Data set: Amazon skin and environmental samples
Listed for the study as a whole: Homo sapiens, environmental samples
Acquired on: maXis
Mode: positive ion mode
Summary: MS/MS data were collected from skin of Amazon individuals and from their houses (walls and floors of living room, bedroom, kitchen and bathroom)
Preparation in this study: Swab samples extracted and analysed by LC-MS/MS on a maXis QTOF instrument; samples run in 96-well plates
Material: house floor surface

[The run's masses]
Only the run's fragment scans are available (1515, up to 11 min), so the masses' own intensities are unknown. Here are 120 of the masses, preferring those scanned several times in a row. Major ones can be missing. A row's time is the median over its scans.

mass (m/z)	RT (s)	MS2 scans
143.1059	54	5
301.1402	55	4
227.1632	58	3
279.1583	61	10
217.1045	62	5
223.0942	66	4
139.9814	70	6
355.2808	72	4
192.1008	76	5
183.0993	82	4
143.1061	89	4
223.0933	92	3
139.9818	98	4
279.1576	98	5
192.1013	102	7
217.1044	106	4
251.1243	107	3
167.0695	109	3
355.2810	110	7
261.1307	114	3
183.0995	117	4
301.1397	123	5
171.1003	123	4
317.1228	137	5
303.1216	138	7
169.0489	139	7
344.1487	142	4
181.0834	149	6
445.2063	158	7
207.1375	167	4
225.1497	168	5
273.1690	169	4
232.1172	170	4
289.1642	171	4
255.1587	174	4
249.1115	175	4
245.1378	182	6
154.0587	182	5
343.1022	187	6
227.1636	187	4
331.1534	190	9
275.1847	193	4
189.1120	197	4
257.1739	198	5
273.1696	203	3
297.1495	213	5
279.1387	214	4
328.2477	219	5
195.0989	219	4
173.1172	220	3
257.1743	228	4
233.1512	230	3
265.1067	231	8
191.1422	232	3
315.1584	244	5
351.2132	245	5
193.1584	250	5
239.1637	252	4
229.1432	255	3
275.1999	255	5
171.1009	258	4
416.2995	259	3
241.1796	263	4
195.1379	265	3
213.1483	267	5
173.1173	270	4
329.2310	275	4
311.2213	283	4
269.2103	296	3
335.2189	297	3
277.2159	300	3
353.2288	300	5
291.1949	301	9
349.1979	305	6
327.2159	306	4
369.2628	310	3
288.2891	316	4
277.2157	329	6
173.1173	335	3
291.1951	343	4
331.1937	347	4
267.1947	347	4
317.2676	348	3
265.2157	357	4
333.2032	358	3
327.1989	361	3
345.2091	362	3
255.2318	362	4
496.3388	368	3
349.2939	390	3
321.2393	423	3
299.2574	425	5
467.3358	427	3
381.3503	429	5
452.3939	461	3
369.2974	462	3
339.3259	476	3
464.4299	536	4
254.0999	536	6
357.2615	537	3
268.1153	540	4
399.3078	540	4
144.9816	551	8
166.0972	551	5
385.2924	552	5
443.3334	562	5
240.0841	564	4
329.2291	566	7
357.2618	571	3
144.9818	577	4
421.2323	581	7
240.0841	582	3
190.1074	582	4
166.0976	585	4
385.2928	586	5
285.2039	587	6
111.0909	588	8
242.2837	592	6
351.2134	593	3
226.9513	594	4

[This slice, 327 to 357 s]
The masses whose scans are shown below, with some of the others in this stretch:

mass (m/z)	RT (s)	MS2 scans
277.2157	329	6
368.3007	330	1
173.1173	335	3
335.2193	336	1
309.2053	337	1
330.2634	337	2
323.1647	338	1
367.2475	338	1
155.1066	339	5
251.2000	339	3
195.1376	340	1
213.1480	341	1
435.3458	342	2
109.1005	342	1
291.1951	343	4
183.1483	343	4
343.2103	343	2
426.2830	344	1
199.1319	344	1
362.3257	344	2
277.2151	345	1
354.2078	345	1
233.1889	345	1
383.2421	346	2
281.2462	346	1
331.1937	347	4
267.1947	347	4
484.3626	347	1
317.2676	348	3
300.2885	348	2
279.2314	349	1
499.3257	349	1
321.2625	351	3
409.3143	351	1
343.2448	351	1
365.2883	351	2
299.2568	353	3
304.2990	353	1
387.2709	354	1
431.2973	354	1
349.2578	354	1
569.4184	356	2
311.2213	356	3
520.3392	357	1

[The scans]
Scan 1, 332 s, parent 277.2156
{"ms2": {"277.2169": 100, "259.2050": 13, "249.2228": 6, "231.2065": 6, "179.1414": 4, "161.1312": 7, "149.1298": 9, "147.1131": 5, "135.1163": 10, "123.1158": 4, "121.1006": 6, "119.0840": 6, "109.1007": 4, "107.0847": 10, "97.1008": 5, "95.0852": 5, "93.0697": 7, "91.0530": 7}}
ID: Ion formula C18H29O2+; adduct and structure open. Confidence 0.99.
Assigned peaks: 93.0697 = C7H9+ | 95.0852 = C7H11+ | 97.1008 = C7H13+ | 107.0847 = C8H11+ | 109.1007 = C8H13+ | 121.1006 = C9H13+ | 123.1158 = C9H15+ | 135.1163 = C10H15+ | 249.2228 = C17H29O+ | 259.2050 = C18H27O+ | 277.2169 = precursor

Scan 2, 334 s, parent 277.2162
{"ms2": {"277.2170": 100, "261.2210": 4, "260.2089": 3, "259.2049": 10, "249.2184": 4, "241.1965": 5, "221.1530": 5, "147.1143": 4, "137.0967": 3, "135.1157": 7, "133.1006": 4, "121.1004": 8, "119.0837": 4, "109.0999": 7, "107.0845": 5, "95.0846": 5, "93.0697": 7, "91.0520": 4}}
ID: Ion formula C18H29O2+; adduct and structure open. Confidence 1.00.
Assigned peaks: 93.0697 = C7H9+ | 95.0846 = C7H11+ | 107.0845 = C8H11+ | 121.1004 = C9H13+ | 133.1006 = C10H13+ | 137.0967 = C9H13O+ | 221.1530 = C14H21O2+ | 241.1965 = C18H25+ | 259.2049 = C18H27O+ | 277.2170 = precursor

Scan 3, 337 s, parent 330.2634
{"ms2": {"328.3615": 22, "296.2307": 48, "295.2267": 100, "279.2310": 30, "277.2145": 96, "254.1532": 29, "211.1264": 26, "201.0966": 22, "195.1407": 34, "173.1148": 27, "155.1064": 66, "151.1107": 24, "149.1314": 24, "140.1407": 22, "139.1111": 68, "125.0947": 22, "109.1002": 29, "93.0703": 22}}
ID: Ion formula C18H36NO4+; adduct and structure open.

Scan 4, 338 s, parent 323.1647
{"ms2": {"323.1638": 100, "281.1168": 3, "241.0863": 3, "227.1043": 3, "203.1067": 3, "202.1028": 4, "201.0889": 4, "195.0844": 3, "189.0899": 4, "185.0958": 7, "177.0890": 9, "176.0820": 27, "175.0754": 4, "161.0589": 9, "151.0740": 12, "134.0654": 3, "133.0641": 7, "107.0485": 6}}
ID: Ion formula C21H23O3+; adduct and structure open. Confidence 0.94.
Assigned peaks: 107.0485 = C7H7O+ | 133.0641 = C9H9O+ | 161.0589 = C10H9O2+ | 175.0754 = C11H11O2+ | 176.0820 = C11H12O2+• | 185.0958 = C13H13O+ | 189.0899 = C12H13O2+ | 203.1067 = C13H15O2+ | 241.0863 = C15H13O3+ | 281.1168 = C18H17O3+ | 323.1638 = precursor

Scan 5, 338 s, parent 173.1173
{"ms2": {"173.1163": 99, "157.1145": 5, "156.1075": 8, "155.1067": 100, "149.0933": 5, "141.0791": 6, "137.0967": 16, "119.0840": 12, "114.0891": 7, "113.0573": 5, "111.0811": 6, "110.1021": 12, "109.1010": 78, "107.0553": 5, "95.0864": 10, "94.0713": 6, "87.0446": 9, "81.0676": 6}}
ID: Ion C9H17O3+, likely [M+H]+ of C9H16O3; structure open. Confidence 0.91.
Assigned peaks: 87.0446 = C4H7O2+ | 95.0864 = C7H11+ | 109.1010 = C8H13+ | 111.0811 = C7H11O+ | 137.0967 = C9H13O+ | 155.1067 = C9H15O2+ | 173.1163 = precursor

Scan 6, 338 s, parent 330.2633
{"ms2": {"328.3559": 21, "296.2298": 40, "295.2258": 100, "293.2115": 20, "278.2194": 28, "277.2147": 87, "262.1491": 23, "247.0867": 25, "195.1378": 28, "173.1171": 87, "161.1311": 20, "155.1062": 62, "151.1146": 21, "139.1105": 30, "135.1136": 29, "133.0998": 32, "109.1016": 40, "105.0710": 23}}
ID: Ion formula C18H36NO4+; adduct and structure open.

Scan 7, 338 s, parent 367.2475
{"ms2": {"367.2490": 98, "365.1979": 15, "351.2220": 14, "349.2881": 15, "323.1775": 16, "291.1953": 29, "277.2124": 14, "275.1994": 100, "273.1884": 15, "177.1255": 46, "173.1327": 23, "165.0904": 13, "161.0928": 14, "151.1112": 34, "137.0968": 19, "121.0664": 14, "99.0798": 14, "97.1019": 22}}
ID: Tentative composition C21H35O5+. Confidence 0.81.
Assigned peaks: 97.1019 = C7H13+ | 99.0798 = C6H11O+ | 137.0968 = C9H13O+ | 151.1112 = C10H15O+ | 165.0904 = C10H13O2+ | 173.1327 = C13H17+ | 275.1994 = C18H27O2+ | 291.1953 = C18H27O3+ | 367.2490 = precursor

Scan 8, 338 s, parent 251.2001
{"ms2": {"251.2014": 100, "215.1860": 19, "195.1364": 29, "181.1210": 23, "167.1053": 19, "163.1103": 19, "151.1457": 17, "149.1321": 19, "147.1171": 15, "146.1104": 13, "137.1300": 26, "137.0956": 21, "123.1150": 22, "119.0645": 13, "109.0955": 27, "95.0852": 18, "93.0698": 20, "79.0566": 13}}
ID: Ion formula C16H27O2+; adduct and structure open. This scan alone may not settle the call.

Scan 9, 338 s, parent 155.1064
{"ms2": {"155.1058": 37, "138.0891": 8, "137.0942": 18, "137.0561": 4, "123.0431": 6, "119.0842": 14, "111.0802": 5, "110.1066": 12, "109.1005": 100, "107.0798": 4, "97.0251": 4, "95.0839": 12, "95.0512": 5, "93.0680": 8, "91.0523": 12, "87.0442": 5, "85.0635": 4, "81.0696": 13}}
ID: Ion formula C9H15O2+; adduct and structure open. This scan alone may not settle the call. Confidence 0.98.
Assigned peaks: 81.0696 = C6H9+ | 87.0442 = C4H7O2+ | 109.1005 = C8H13+ | 111.0802 = C7H11O+ | 155.1058 = precursor

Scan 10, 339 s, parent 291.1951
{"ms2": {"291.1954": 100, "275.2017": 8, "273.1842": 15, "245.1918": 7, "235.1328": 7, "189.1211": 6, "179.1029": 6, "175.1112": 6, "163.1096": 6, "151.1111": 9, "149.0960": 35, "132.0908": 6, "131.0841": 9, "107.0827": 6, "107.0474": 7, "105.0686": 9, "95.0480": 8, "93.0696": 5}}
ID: Ion formula C18H27O3+; adduct and structure open.

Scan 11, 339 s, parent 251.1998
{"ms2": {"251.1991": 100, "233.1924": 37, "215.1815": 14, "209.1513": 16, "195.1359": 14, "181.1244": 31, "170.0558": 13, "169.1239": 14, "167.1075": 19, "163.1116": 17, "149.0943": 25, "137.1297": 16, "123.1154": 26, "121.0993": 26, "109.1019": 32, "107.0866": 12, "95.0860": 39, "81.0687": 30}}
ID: Ion formula C16H27O2+; adduct and structure open. This scan alone may not settle the call.

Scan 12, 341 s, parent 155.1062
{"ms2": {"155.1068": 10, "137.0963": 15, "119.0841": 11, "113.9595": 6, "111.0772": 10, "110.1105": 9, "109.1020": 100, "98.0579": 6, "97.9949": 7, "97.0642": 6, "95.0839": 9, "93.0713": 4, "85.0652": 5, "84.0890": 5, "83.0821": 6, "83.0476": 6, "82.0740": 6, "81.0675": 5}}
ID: Ion C9H15O2+, likely [M+H]+ of C9H14O2; structure open. This scan alone may not settle the call. Confidence 0.90.
Possible structures for C9H14O2 [M+H]+ (probability): 2-nonen-4-olide, CCCCCC1C=CC(=O)O1, p=0.39 | 2-butan-2-yl-2,3-dihydropyran-6-one, CCC(C)C1CC=CC(=O)O1, p=0.05 | 2-butyl-3-methyl-2H-furan-5-one, CCCCC1OC(=O)C=C1C, p=0.03 | none of these, p=0.53
Assigned peaks: 85.0652 = C5H9O+ | 97.0642 = C6H9O+ | 109.1020 = C8H13+ | 137.0963 = C9H13O+ | 155.1068 = precursor

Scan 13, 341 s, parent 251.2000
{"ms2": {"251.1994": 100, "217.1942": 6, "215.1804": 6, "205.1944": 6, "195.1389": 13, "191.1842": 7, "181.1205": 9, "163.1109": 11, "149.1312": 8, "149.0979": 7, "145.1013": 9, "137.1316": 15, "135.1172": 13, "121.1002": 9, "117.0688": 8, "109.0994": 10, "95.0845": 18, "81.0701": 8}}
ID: Tentatively the lipid FA 16:3 (C16H26O2, [M+H]+).

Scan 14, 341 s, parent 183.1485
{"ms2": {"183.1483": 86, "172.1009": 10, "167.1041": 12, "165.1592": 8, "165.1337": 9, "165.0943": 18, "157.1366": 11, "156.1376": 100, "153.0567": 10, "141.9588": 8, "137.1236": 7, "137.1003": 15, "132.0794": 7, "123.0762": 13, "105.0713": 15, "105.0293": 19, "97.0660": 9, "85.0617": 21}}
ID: Ion formula C10H19N2O+; adduct and structure open. This scan alone may not settle the call.

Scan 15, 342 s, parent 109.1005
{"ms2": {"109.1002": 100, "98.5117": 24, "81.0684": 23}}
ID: Ion formula C8H13+; adduct and structure open. Possibly formed in the source.

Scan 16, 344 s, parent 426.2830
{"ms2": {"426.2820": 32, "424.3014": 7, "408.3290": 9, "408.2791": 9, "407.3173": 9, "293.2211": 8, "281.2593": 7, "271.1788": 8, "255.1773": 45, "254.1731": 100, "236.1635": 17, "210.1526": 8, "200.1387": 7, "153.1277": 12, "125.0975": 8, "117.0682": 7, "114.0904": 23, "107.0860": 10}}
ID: By mass alone: 153.1277 C10H17O+, 107.0860 C8H11+.

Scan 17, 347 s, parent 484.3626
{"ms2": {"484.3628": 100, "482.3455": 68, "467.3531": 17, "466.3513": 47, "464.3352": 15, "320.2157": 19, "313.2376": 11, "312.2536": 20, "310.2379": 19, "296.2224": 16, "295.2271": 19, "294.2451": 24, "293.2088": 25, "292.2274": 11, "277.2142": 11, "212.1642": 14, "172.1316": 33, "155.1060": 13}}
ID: Precursor loses H2O to 466.3513.

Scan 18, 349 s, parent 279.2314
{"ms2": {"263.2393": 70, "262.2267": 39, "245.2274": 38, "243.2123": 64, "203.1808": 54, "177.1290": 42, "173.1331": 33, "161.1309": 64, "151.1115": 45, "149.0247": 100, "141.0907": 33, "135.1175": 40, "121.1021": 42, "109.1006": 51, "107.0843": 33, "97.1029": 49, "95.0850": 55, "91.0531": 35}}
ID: Ion formula C18H31O2+; adduct and structure open. This scan alone may not settle the call.

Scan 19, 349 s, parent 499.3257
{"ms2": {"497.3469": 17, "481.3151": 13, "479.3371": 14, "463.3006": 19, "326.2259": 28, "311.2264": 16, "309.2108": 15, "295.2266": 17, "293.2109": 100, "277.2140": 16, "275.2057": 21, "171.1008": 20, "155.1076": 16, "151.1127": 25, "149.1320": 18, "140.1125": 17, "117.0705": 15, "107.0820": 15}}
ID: Precursor loses H2O to 481.3151. By mass alone: 155.1076 C9H15O2+, 151.1127 C10H15O+, 149.1320 C11H17+, 117.0705 C9H9+.

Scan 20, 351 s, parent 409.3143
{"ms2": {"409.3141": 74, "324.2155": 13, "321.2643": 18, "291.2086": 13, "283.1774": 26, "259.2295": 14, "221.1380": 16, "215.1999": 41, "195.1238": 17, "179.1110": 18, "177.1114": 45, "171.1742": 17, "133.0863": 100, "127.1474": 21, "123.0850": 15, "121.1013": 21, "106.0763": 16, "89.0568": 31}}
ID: By mass alone: 133.0863 C6H13O3+, 127.1474 C9H19+, 121.1013 C9H13+. Often a marker: 133.0863 (polyethylene glycol unit); isomers are possible.

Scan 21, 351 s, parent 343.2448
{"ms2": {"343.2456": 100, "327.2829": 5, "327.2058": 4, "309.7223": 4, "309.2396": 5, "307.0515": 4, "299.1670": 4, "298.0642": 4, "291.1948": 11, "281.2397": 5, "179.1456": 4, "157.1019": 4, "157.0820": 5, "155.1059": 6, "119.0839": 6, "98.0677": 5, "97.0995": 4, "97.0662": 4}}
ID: Tentative composition C17H36NaO5+. This ion alone may not settle the call.

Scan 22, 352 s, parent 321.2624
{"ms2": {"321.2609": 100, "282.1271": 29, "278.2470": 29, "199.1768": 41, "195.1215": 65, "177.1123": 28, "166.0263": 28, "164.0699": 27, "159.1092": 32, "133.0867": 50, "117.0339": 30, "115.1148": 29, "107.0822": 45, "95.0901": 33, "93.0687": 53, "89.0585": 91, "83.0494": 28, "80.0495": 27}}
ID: By mass alone: 133.0867 C6H13O3+, 80.0495 C5H6N+. Often a marker: 133.0867 (polyethylene glycol unit); isomers are possible.

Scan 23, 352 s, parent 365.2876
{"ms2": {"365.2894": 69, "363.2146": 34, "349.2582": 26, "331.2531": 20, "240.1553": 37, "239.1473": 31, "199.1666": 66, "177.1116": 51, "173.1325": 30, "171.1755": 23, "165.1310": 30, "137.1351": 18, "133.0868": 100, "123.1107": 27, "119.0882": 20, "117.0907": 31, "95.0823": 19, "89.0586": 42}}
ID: Tentative composition C19H41O6+. This scan alone may not settle the call. Some main peaks are unassigned, so the spectrum may be mixed.

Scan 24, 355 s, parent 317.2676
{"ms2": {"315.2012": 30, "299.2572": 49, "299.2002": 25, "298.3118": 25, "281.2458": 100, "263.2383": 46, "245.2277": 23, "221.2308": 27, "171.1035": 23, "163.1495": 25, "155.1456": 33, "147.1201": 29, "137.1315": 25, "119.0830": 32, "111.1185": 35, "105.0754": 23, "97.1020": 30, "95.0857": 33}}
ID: Tentative composition C18H37O4+.

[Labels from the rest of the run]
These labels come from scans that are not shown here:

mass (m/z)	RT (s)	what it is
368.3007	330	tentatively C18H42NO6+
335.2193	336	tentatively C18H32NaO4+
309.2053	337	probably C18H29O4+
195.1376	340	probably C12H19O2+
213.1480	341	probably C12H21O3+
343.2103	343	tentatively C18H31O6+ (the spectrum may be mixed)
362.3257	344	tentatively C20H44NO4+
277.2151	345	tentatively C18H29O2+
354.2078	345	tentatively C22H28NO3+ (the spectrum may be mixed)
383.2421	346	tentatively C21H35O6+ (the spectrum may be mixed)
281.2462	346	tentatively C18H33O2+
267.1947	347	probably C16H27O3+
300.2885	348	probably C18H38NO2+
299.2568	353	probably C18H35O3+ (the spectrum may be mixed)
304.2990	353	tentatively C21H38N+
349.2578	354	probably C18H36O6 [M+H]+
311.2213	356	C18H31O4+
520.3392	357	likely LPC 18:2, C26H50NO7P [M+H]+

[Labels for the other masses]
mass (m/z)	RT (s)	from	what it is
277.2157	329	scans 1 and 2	C18H29O2+
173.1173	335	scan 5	probably C9H16O3 [M+H]+
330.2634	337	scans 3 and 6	probably C18H36NO4+
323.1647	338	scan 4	C21H23O3+
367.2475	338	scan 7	tentatively C21H35O5+
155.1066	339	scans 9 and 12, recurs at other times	probably C9H14O2 [M+H]+ (perhaps background, or a peak's tail)
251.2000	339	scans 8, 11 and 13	tentatively FA 16:3, C16H26O2 [M+H]+
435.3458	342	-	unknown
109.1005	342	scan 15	probably C8H13+
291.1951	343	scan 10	probably C18H27O3+
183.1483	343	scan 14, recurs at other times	probably C10H19N2O+ (perhaps background, or a peak's tail)
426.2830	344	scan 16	unknown
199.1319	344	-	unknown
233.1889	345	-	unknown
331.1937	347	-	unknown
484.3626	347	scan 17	unknown
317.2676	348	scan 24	tentatively C18H37O4+
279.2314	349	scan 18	probably C18H31O2+
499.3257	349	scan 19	unknown
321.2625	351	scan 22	unknown
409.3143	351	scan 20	unknown
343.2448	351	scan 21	tentatively C17H36NaO5+
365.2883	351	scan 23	tentatively C19H41O6+ (the spectrum may be mixed)
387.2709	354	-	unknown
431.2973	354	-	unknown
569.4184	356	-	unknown